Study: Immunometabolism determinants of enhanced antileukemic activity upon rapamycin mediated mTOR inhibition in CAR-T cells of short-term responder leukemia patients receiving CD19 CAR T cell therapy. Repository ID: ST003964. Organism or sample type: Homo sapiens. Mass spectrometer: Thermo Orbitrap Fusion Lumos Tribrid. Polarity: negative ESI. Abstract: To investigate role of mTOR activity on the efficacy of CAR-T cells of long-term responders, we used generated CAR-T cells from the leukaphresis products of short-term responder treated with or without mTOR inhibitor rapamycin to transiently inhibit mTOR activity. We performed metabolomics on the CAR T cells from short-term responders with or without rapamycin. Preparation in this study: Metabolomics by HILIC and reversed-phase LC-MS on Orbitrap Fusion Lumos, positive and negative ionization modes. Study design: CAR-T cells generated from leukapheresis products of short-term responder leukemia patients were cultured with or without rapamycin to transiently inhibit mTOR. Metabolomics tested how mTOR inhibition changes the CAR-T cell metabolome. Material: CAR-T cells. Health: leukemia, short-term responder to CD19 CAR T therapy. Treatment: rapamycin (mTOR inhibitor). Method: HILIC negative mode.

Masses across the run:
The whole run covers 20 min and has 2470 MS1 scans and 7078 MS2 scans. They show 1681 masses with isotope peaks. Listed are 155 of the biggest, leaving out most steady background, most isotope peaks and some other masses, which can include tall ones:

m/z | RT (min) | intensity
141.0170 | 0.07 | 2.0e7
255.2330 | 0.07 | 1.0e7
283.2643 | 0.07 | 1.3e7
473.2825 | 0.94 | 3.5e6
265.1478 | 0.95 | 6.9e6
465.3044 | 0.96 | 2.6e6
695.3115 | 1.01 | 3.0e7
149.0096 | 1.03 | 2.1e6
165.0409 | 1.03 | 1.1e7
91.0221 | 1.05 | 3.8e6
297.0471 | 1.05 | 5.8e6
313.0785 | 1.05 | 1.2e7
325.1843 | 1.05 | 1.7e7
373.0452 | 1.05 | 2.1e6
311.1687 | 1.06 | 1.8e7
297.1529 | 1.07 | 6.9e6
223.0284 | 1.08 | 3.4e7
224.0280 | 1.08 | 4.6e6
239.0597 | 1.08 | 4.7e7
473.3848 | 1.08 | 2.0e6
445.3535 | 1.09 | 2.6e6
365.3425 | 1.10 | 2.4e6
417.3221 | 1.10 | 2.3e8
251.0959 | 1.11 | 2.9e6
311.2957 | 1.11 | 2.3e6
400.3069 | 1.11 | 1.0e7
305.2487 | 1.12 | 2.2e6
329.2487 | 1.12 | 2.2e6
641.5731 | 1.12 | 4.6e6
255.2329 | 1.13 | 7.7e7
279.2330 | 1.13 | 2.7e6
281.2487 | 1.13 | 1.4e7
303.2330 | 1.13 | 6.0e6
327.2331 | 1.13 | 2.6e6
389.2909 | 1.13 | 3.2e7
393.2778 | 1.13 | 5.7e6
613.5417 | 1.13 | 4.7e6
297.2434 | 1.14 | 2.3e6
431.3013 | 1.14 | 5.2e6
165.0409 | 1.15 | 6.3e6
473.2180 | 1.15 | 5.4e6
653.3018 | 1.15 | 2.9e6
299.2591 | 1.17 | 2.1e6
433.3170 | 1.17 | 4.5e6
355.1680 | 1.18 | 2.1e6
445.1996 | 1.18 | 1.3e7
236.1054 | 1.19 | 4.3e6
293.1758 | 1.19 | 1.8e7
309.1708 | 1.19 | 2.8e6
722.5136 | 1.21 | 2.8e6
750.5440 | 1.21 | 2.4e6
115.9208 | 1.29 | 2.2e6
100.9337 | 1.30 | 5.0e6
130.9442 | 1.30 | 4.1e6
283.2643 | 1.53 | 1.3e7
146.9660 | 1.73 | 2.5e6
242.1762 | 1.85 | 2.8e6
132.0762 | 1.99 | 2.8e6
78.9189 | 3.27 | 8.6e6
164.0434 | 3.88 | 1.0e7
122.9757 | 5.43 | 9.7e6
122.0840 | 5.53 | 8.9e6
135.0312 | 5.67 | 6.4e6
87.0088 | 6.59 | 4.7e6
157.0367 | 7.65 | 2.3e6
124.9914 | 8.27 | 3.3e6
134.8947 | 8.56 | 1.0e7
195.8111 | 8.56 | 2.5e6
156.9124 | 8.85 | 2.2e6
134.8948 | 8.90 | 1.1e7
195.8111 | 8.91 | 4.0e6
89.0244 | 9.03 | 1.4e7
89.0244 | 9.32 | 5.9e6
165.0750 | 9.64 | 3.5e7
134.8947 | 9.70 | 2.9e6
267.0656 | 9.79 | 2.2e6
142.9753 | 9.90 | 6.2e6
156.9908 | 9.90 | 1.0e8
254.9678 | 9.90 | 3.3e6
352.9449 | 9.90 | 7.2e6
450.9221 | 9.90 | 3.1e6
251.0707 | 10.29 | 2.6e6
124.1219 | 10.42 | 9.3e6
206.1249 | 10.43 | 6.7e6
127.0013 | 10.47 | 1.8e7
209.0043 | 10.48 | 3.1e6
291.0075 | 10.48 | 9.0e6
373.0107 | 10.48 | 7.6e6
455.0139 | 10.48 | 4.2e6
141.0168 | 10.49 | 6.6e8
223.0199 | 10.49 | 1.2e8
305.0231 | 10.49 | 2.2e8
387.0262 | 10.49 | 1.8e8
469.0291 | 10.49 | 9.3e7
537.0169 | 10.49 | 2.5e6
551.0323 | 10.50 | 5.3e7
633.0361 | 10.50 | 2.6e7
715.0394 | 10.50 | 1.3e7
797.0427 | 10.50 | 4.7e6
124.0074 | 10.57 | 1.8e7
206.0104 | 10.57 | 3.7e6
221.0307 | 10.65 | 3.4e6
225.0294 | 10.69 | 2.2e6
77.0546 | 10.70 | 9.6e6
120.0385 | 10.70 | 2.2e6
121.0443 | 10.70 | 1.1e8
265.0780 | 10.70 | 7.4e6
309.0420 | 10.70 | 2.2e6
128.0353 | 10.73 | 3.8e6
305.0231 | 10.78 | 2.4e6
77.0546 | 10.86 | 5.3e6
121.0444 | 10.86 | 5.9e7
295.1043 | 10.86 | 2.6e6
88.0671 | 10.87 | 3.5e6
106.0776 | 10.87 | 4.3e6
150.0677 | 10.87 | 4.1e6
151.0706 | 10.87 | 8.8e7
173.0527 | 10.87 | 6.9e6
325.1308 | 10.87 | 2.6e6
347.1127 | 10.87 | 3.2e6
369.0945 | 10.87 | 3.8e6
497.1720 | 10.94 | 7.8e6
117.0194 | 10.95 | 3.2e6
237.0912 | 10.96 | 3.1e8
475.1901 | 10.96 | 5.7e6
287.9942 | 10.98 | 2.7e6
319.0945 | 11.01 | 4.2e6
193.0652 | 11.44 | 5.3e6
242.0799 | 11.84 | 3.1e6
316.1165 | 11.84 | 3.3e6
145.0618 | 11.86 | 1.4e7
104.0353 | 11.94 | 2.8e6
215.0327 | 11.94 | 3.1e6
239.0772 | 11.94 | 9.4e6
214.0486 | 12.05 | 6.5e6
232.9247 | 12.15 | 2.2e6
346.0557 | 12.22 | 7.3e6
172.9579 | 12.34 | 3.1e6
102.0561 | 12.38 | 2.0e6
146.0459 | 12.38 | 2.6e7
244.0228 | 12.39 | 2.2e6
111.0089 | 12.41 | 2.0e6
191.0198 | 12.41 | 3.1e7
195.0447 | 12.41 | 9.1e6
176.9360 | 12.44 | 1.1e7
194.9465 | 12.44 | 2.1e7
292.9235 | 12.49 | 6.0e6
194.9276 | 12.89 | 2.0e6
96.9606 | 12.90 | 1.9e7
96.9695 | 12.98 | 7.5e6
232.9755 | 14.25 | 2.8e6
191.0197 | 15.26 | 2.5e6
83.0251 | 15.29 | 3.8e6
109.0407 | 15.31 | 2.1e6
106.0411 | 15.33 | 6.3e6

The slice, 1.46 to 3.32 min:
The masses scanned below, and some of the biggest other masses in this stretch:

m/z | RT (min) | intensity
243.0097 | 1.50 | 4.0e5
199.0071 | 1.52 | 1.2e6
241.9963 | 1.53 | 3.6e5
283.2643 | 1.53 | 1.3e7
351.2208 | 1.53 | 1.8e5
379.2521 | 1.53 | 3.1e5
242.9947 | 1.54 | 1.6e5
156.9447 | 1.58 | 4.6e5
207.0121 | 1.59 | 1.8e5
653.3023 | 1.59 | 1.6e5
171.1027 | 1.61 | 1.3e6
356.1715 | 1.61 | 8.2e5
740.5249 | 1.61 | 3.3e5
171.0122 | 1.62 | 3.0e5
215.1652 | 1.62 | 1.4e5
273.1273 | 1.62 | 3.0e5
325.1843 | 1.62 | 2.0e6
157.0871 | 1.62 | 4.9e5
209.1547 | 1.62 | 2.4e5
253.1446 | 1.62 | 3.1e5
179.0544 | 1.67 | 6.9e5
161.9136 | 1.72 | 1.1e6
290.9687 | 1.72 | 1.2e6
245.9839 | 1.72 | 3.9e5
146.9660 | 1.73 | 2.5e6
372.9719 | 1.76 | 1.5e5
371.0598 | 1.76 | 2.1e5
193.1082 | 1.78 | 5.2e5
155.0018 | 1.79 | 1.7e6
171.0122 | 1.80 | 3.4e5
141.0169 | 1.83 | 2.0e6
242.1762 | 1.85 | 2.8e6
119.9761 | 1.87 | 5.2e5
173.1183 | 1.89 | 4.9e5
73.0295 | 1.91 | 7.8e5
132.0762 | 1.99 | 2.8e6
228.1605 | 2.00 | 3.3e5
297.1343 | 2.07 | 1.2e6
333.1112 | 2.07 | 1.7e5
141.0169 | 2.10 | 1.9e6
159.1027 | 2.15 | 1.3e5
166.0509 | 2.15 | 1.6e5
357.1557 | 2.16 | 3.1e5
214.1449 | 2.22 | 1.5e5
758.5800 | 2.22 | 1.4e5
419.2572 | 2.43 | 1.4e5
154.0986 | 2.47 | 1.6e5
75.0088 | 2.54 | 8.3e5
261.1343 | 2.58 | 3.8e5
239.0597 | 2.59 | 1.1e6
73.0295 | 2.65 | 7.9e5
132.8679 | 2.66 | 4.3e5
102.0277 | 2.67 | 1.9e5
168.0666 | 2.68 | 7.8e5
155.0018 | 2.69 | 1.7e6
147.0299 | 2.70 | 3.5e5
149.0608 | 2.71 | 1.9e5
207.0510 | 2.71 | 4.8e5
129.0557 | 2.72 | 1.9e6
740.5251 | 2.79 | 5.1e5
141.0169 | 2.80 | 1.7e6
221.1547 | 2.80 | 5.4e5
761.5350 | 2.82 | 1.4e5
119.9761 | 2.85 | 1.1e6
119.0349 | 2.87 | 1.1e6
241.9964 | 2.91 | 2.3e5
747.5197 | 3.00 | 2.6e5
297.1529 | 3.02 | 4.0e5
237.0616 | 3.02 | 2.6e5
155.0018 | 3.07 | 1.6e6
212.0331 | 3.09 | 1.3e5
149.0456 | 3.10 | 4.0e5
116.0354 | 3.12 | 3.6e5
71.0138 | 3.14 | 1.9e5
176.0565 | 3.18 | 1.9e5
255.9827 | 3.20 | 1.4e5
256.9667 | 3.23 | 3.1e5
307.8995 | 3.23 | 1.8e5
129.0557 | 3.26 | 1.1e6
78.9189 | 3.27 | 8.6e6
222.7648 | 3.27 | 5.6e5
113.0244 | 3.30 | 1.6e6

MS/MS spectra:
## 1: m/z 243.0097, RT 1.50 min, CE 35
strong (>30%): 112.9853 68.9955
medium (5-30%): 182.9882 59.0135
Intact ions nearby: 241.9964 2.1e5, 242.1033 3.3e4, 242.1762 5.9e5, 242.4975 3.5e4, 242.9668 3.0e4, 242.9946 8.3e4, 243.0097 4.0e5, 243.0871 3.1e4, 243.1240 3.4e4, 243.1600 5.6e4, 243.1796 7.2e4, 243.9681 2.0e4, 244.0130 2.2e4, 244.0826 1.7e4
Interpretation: Ion formula probably C5H5F6O4-.
Candidates for C3H2F6O2 [M+CH3COO]-, with the chance of each: 48% 1,1,1,3,3,3-hexafluoropropane-2,2-diol, OC(O)(C(F)(F)F)C(F)(F)F; 52% not listed
Annotated peaks: m/z 182.9882 C3HF6O2- (C2H4O2 lost); m/z 112.9853 C2F3O2-; m/z 68.9955 CF3-; m/z 59.0135 C2H3O2-

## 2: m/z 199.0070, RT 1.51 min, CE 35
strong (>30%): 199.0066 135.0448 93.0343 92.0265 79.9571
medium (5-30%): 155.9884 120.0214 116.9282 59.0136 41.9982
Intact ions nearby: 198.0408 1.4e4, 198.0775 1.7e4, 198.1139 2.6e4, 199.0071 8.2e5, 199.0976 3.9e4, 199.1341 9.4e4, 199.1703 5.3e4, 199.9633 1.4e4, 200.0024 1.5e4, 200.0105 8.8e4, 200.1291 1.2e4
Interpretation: Likely 4-acetylbenzenesulfonic acid, CC(=O)c1ccc(S(=O)(=O)O)cc1 (C8H8O4S, [M-H]-).
Candidates for C8H8O4S [M-H]-, with the chance of each: 74% 4-acetylbenzenesulfonic acid, CC(=O)c1ccc(S(=O)(=O)O)cc1; 26% not listed
Annotated peaks: m/z 199.0066 C8H7O4S- precursor; m/z 135.0448 C8H7O2- (O2S lost); m/z 120.0214 C7H4O2-•; m/z 93.0343 C6H5O-; m/z 92.0265 C6H4O-•; m/z 59.0136 C2H3O2-

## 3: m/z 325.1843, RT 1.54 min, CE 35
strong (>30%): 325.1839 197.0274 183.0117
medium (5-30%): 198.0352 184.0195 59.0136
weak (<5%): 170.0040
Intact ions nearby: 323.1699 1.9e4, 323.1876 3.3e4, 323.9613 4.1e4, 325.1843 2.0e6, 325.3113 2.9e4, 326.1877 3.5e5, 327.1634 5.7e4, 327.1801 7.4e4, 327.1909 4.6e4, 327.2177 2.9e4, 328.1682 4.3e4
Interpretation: [M-H]- of C18H30O3S; a weak lead is 4-dodecan-6-ylbenzenesulfonic acid, CCCCCCC(CCCCC)c1ccc(S(=O)(=O)O)cc1 or something close to it. Class: Benzene and substituted derivatives.
Annotated peaks: m/z 325.1839 C18H29O3S- precursor; m/z 198.0352 C9H10O3S-•; m/z 197.0274 C9H9O3S-; m/z 184.0195 C8H8O3S-•; m/z 183.0117 C8H7O3S-; m/z 59.0136 C2H3O2-

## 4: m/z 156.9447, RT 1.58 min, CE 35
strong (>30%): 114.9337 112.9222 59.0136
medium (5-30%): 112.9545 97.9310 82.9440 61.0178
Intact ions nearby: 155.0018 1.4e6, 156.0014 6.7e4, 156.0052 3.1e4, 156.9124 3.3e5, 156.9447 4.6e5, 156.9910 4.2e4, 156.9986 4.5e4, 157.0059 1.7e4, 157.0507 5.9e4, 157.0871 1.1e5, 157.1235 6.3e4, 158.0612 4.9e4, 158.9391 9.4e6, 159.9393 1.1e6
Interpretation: Probably not a sample metabolite as such: nickel adduct ion, NiC5H2NNa-. The spectrum may be mixed.

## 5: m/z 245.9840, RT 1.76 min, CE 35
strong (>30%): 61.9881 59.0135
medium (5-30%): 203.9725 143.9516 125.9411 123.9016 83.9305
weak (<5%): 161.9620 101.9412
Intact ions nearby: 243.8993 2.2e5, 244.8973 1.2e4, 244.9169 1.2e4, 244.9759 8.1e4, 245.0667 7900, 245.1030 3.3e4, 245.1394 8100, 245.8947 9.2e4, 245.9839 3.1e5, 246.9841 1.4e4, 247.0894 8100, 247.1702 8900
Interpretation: Reads as inorganic or metal-containing ion. A better scan would help confirm this.

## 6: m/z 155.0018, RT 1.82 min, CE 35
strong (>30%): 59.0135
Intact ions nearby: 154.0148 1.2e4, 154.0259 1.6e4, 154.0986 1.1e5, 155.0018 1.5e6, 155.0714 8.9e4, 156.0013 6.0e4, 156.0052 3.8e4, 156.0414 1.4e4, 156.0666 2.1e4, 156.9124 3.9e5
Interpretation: Ion formula probably C3H7O5S-. The call may need more than this one scan.
Candidates for C3H8O5S [M-H]-, with the chance of each: 45% LLQ, O=S(=O)(O)CC(O)CO; 3% 2,2-dihydroxypropane-1-sulfonic acid, CC(O)(O)CS(=O)(=O)O; 52% not listed
Annotated peaks: m/z 59.0135 C2H3O2- (CH4O3S lost)

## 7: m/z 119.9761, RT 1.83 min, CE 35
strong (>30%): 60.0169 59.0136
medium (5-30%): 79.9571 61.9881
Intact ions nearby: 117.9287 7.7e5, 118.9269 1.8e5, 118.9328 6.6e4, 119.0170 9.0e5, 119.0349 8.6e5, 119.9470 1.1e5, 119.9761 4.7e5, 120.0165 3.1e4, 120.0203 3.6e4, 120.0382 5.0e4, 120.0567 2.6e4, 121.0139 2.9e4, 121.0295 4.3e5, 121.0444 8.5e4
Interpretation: Ion formula probably C2H2NO3S-. Some main peaks are unassigned, so the spectrum may be mixed.

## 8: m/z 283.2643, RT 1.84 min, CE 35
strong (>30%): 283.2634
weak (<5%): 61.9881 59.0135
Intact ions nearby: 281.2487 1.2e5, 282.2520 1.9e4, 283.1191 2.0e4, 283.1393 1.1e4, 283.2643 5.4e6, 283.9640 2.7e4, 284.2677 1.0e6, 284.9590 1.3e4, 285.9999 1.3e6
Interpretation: Ion formula C18H35O2-; adduct and structure open.
Annotated peaks: m/z 283.2634 C18H35O2- precursor; m/z 59.0135 C2H3O2-

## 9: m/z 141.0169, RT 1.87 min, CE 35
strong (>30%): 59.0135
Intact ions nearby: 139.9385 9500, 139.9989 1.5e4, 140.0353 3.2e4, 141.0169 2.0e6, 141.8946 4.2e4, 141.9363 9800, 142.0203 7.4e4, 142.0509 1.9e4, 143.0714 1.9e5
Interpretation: Probably not a sample metabolite as such: salt cluster ion, C4H6O4Na-. A better scan would help confirm this.

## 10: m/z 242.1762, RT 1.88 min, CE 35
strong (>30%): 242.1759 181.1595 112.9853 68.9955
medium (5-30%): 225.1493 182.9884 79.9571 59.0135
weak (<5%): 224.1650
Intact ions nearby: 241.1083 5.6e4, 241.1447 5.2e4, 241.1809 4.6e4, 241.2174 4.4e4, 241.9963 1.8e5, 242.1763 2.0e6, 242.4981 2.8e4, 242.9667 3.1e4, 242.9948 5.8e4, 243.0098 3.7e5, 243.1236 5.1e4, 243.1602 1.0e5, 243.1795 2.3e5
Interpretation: Ion formula probably C13H24NO3-. Some main peaks are unassigned, so the spectrum may be mixed.

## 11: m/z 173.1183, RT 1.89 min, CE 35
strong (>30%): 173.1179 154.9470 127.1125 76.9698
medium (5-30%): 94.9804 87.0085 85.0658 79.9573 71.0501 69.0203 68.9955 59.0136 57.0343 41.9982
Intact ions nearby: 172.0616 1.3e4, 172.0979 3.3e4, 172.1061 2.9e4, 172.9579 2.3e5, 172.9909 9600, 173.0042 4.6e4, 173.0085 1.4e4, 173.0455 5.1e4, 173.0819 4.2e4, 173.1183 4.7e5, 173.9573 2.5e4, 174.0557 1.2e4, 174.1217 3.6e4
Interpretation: Ion formula C9H17O3-; adduct and structure open.

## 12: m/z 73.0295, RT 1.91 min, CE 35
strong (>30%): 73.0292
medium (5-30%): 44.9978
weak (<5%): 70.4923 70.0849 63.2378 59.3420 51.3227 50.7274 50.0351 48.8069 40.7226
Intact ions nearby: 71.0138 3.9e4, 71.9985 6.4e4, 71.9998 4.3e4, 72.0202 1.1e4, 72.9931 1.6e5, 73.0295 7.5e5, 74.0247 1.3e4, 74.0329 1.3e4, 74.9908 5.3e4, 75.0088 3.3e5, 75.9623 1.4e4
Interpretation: Ion formula C3H5O2-; adduct and structure open. Possibly formed in the source.

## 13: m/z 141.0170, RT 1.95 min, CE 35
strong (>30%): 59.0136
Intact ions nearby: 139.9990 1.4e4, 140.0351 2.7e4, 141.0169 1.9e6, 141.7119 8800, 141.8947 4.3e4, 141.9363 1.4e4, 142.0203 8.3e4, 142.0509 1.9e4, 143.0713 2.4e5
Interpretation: Probably not a sample metabolite as such: salt cluster ion, C4H6O4Na-.

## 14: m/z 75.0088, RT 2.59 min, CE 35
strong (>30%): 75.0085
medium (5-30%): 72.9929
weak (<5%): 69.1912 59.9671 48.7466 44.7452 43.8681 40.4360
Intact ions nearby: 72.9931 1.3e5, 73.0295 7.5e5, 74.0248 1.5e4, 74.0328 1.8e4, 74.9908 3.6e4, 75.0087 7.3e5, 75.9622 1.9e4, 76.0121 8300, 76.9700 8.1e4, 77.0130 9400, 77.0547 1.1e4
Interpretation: Ion formula C2H3O3-; adduct and structure open. A better scan would help confirm this.

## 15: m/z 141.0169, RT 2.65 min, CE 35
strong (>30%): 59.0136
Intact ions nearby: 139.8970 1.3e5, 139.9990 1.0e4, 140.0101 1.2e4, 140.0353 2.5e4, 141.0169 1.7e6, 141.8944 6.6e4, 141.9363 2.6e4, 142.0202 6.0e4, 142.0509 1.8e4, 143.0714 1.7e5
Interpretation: Probably not a sample metabolite as such: salt cluster ion, C4H6O4Na-.

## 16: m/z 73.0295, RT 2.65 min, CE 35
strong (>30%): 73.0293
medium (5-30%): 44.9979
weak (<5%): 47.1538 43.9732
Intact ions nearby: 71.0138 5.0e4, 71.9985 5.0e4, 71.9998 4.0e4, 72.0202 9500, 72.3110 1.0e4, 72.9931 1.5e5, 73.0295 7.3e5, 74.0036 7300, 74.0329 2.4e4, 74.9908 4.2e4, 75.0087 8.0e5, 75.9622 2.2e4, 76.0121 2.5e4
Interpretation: Ion formula C3H5O2-; adduct and structure open. Possibly formed in the source.
Annotated peaks: m/z 73.0293 C3H5O2- precursor; m/z 44.9979 CHO2- (C2H4 lost)

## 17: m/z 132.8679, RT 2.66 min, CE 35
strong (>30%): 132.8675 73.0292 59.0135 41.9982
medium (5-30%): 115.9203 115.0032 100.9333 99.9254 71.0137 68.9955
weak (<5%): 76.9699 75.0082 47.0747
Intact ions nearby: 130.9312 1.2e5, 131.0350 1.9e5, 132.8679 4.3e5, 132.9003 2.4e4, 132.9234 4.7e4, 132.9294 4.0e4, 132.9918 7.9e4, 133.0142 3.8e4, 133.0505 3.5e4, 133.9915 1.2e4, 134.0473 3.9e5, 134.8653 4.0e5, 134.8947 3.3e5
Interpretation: Unassigned.

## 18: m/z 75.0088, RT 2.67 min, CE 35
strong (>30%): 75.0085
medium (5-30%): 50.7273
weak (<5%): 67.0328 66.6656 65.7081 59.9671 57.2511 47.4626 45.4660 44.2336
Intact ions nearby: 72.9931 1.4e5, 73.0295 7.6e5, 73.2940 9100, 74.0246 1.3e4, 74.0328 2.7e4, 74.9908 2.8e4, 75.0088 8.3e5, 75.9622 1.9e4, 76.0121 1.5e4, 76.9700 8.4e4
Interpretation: Ion formula C2H3O3-; adduct and structure open. A better scan would help confirm this.

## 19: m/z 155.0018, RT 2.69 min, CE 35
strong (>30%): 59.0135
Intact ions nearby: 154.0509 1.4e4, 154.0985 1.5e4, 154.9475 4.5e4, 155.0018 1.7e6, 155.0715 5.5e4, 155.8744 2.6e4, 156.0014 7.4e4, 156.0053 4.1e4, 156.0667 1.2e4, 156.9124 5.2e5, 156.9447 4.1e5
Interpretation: Ion formula probably C3H7O5S-. The call may need more than this one scan.
Candidates for C3H8O5S [M-H]-, with the chance of each: 45% LLQ, O=S(=O)(O)CC(O)CO; 3% 2,2-dihydroxypropane-1-sulfonic acid, CC(O)(O)CS(=O)(=O)O; 52% not listed
Annotated peaks: m/z 59.0135 C2H3O2- (CH4O3S lost)

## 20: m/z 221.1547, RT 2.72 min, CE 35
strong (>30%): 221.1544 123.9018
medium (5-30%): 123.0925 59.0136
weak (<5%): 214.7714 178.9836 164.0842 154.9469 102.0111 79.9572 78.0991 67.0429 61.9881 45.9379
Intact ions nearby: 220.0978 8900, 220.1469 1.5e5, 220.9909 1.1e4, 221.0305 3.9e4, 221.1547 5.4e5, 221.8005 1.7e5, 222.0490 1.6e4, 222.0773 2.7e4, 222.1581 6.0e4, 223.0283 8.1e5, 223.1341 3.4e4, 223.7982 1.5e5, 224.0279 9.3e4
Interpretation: Likely formula C14H22O2 ([M-H]-, ion C14H21O2-).

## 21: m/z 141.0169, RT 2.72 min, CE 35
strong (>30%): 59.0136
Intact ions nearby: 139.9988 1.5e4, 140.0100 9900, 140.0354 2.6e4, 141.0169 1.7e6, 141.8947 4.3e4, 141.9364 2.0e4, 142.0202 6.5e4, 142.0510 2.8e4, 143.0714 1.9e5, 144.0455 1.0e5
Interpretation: Probably not a sample metabolite as such: salt cluster ion, C4H6O4Na-. A better scan would help confirm this.

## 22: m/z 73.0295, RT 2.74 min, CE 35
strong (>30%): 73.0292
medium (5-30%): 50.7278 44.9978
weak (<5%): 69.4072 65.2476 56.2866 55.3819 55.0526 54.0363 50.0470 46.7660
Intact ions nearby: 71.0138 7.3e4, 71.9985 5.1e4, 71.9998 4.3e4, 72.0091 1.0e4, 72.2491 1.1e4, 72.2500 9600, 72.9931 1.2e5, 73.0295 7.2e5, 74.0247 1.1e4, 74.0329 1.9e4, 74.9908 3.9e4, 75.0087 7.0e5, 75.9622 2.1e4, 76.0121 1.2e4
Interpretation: Ion formula C3H5O2-; adduct and structure open. Possibly formed in the source.

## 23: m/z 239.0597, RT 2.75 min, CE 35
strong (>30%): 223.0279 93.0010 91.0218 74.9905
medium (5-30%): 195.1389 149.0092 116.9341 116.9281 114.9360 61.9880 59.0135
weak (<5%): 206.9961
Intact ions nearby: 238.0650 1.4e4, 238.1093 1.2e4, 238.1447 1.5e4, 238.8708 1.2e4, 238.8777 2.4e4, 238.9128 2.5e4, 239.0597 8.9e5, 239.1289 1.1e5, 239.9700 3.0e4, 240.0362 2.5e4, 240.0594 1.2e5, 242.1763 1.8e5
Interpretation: Neutral losses: C6H10O4 to 93.0010. Ranked ion formulas (unconfirmed): C8H15O6S- 0.84. The first would be C8H16O6S as [M-H]-. Assuming C8H15O6S-: fragment formulas: 223.0279 C7H11O6S-, 149.0092 C4H5O6-, 93.0010 C2H5O2S-, 91.0218 C3H7OS-, 74.9905 C2H3OS-, 59.0135 C2H3O2-.

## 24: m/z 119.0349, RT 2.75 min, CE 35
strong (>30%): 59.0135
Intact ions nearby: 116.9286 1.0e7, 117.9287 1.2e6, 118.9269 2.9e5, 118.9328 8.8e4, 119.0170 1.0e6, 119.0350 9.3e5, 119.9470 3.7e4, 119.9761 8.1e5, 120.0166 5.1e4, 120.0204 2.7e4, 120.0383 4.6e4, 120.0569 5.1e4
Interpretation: Ion formula C4H7O4-; adduct and structure open. This ion alone may not settle the call. The spectrum may be mixed.
Annotated peaks: m/z 59.0135 C2H3O2- (C2H4O2 lost)

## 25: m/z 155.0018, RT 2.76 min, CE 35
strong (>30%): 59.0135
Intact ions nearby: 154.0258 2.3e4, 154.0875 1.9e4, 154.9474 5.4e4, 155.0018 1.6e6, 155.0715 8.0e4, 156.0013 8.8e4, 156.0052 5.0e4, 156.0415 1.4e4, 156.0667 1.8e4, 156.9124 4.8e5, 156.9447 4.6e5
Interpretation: Ion formula probably C3H7O5S-. The call may need more than this one scan.
Candidates for C3H8O5S [M-H]-, with the chance of each: 45% LLQ, O=S(=O)(O)CC(O)CO; 3% 2,2-dihydroxypropane-1-sulfonic acid, CC(O)(O)CS(=O)(=O)O; 52% not listed
Annotated peaks: m/z 59.0135 C2H3O2- (CH4O3S lost)

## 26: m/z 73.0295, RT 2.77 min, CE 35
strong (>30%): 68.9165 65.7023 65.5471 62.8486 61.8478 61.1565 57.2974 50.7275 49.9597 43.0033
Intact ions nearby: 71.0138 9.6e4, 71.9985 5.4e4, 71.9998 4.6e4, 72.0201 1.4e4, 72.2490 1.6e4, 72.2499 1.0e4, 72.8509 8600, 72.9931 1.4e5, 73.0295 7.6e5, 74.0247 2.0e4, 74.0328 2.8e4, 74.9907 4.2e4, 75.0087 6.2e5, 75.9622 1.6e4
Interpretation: Ion formula probably C3H5O2-. Possibly formed in the source. Some main peaks are unassigned, so the spectrum may be mixed.

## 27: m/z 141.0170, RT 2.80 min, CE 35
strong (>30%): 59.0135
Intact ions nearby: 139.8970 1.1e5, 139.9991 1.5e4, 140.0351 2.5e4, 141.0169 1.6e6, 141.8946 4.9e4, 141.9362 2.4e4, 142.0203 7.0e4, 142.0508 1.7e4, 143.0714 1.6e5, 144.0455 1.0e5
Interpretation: Probably not a sample metabolite as such: salt cluster ion, C4H6O4Na-. A better scan would help confirm this.

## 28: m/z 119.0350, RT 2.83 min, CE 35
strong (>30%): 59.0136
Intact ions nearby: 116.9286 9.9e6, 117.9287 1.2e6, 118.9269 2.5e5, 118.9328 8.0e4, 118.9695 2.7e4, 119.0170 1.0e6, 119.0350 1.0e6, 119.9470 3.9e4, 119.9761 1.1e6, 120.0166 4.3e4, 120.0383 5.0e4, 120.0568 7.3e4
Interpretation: Ion formula C4H7O4-; adduct and structure open. This ion alone may not settle the call. The spectrum may be mixed.
Annotated peaks: m/z 59.0136 C2H3O2- (C2H4O2 lost)

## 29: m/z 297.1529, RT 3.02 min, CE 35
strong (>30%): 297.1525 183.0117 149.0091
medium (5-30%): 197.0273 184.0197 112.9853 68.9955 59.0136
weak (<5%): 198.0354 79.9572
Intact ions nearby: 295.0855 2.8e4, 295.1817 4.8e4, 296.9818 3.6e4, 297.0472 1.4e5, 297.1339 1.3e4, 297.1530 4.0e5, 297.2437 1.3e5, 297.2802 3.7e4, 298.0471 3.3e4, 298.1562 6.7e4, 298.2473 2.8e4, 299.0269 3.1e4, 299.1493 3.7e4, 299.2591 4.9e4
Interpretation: Likely formula C16H26O3S ([M-H]-, ion C16H25O3S-).
Annotated peaks: m/z 297.1525 C16H25O3S- precursor; m/z 197.0273 C9H9O3S-; m/z 184.0197 C8H8O3S-•; m/z 183.0117 C8H7O3S-; m/z 59.0136 C2H3O2-

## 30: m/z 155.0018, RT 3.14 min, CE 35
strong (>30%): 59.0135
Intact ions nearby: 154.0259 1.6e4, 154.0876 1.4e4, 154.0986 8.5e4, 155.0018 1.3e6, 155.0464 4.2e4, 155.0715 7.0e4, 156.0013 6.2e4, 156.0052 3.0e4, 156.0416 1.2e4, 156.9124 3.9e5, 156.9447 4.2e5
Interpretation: Ion formula probably C3H7O5S-. The call may need more than this one scan.
Candidates for C3H8O5S [M-H]-, with the chance of each: 45% LLQ, O=S(=O)(O)CC(O)CO; 3% 2,2-dihydroxypropane-1-sulfonic acid, CC(O)(O)CS(=O)(=O)O; 52% not listed
Annotated peaks: m/z 59.0135 C2H3O2- (CH4O3S lost)

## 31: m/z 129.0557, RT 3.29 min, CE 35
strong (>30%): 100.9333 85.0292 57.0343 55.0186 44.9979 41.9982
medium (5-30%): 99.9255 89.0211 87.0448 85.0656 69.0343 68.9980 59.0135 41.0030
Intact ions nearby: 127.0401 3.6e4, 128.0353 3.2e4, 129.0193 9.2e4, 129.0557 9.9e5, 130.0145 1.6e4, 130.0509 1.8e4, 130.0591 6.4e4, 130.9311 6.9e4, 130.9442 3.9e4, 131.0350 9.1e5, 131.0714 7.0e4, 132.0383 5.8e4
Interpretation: Ion formula C6H9O3-; adduct and structure open. Class: Lactones.
Annotated peaks: m/z 87.0448 C4H7O2- (C2H2O lost); m/z 85.0656 C5H9O- (CO2 lost); m/z 85.0292 C4H5O2- (C2H4O lost); m/z 69.0343 C4H5O- (C2H4O2 lost); m/z 68.9980 C3HO2- (C3H8O lost); m/z 59.0135 C2H3O2- (C4H6O lost); m/z 57.0343 C3H5O- (C3H4O2 lost); m/z 55.0186 C3H3O- (C3H6O2 lost); m/z 44.9979 CHO2- (C5H8O lost); m/z 41.0030 C2HO- (C4H8O2 lost)

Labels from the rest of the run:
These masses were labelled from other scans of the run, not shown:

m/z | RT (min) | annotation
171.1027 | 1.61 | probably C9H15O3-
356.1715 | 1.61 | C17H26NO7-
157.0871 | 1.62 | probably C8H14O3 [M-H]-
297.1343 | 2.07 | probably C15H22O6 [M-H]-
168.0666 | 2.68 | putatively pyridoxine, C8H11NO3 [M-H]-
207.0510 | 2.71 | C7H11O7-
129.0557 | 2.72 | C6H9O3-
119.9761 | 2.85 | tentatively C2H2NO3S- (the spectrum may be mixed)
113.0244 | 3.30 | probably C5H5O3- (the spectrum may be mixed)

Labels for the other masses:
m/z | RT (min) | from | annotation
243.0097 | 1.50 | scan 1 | tentatively C5H5F6O4-
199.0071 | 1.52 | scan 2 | likely 4-acetylbenzenesulfonic acid, C8H8O4S [M-H]-
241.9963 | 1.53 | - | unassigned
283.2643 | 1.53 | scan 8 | C18H35O2-
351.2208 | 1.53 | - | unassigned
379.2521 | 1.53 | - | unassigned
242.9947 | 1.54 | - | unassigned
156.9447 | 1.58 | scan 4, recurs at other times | probably a nickel adduct ion (perhaps background, or a peak's tail)
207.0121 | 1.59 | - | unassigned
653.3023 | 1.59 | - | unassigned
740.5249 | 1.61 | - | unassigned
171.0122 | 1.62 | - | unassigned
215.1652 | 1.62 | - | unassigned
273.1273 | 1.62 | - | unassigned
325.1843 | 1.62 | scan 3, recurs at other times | tentatively 4-dodecan-6-ylbenzenesulfonic acid or an isomer, C18H30O3S [M-H]-, usually a lab contaminant (perhaps background, or a peak's tail)
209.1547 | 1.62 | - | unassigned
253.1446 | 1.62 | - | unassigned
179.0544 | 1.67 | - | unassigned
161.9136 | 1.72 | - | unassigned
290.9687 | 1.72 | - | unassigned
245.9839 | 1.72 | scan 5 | probably an inorganic or metal-containing ion
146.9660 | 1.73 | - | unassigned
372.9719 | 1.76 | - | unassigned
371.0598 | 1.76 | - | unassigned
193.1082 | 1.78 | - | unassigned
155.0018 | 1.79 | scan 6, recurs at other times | tentatively C3H7O5S- (perhaps background, or a peak's tail)
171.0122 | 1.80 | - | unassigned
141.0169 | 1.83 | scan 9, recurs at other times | probably a salt cluster ion (perhaps background, or a peak's tail)
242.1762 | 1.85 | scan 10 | tentatively C13H24NO3- (the spectrum may be mixed)
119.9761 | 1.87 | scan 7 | tentatively C2H2NO3S- (the spectrum may be mixed)
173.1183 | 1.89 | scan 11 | probably C9H17O3-
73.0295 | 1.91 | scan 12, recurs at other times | probably C3H5O2- (perhaps background, or a peak's tail)
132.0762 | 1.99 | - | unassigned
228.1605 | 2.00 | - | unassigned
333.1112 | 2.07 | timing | probably [M+Cl]- of the molecule that gives 297.1343 (C15H22O6)
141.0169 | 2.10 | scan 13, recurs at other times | probably a salt cluster ion (perhaps background, or a peak's tail)
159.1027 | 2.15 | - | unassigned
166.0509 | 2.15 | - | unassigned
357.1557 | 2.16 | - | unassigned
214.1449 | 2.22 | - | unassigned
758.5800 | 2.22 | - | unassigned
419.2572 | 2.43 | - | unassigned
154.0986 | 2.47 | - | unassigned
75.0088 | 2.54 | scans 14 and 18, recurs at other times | probably C2H3O3- (perhaps background, or a peak's tail)
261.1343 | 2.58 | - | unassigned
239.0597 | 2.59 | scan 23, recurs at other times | unassigned (perhaps background, or a peak's tail)
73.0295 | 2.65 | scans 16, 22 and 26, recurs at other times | C3H5O2- (perhaps background, or a peak's tail)
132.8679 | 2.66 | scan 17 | unassigned
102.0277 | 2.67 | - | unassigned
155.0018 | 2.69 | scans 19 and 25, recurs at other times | tentatively C3H7O5S- (perhaps background, or a peak's tail)
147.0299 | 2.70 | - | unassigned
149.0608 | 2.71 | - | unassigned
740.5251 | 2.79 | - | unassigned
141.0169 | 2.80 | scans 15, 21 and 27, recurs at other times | probably a salt cluster ion (perhaps background, or a peak's tail)
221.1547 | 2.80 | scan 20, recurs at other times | probably C14H22O2 [M-H]- (perhaps background, or a peak's tail)
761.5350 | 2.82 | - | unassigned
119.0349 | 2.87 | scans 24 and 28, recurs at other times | probably C4H7O4- (the spectrum may be mixed) (perhaps background, or a peak's tail)
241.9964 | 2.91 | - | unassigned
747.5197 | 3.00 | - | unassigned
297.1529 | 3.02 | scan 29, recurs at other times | probably C16H26O3S [M-H]- (perhaps background, or a peak's tail)
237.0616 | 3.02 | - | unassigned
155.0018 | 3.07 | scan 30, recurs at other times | tentatively C3H7O5S- (perhaps background, or a peak's tail)
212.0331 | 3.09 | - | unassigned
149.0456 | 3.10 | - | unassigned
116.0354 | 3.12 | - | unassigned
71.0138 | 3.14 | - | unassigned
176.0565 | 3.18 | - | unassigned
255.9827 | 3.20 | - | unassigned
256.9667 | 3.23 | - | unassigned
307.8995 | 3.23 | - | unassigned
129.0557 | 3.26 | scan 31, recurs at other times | C6H9O3- (perhaps background, or a peak's tail)
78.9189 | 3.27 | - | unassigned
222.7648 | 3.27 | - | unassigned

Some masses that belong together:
- At 2.07 min, 2 masses probably come from one molecule, C15H22O6: 297.1343 [M-H]- and 333.1112 [M+Cl]-.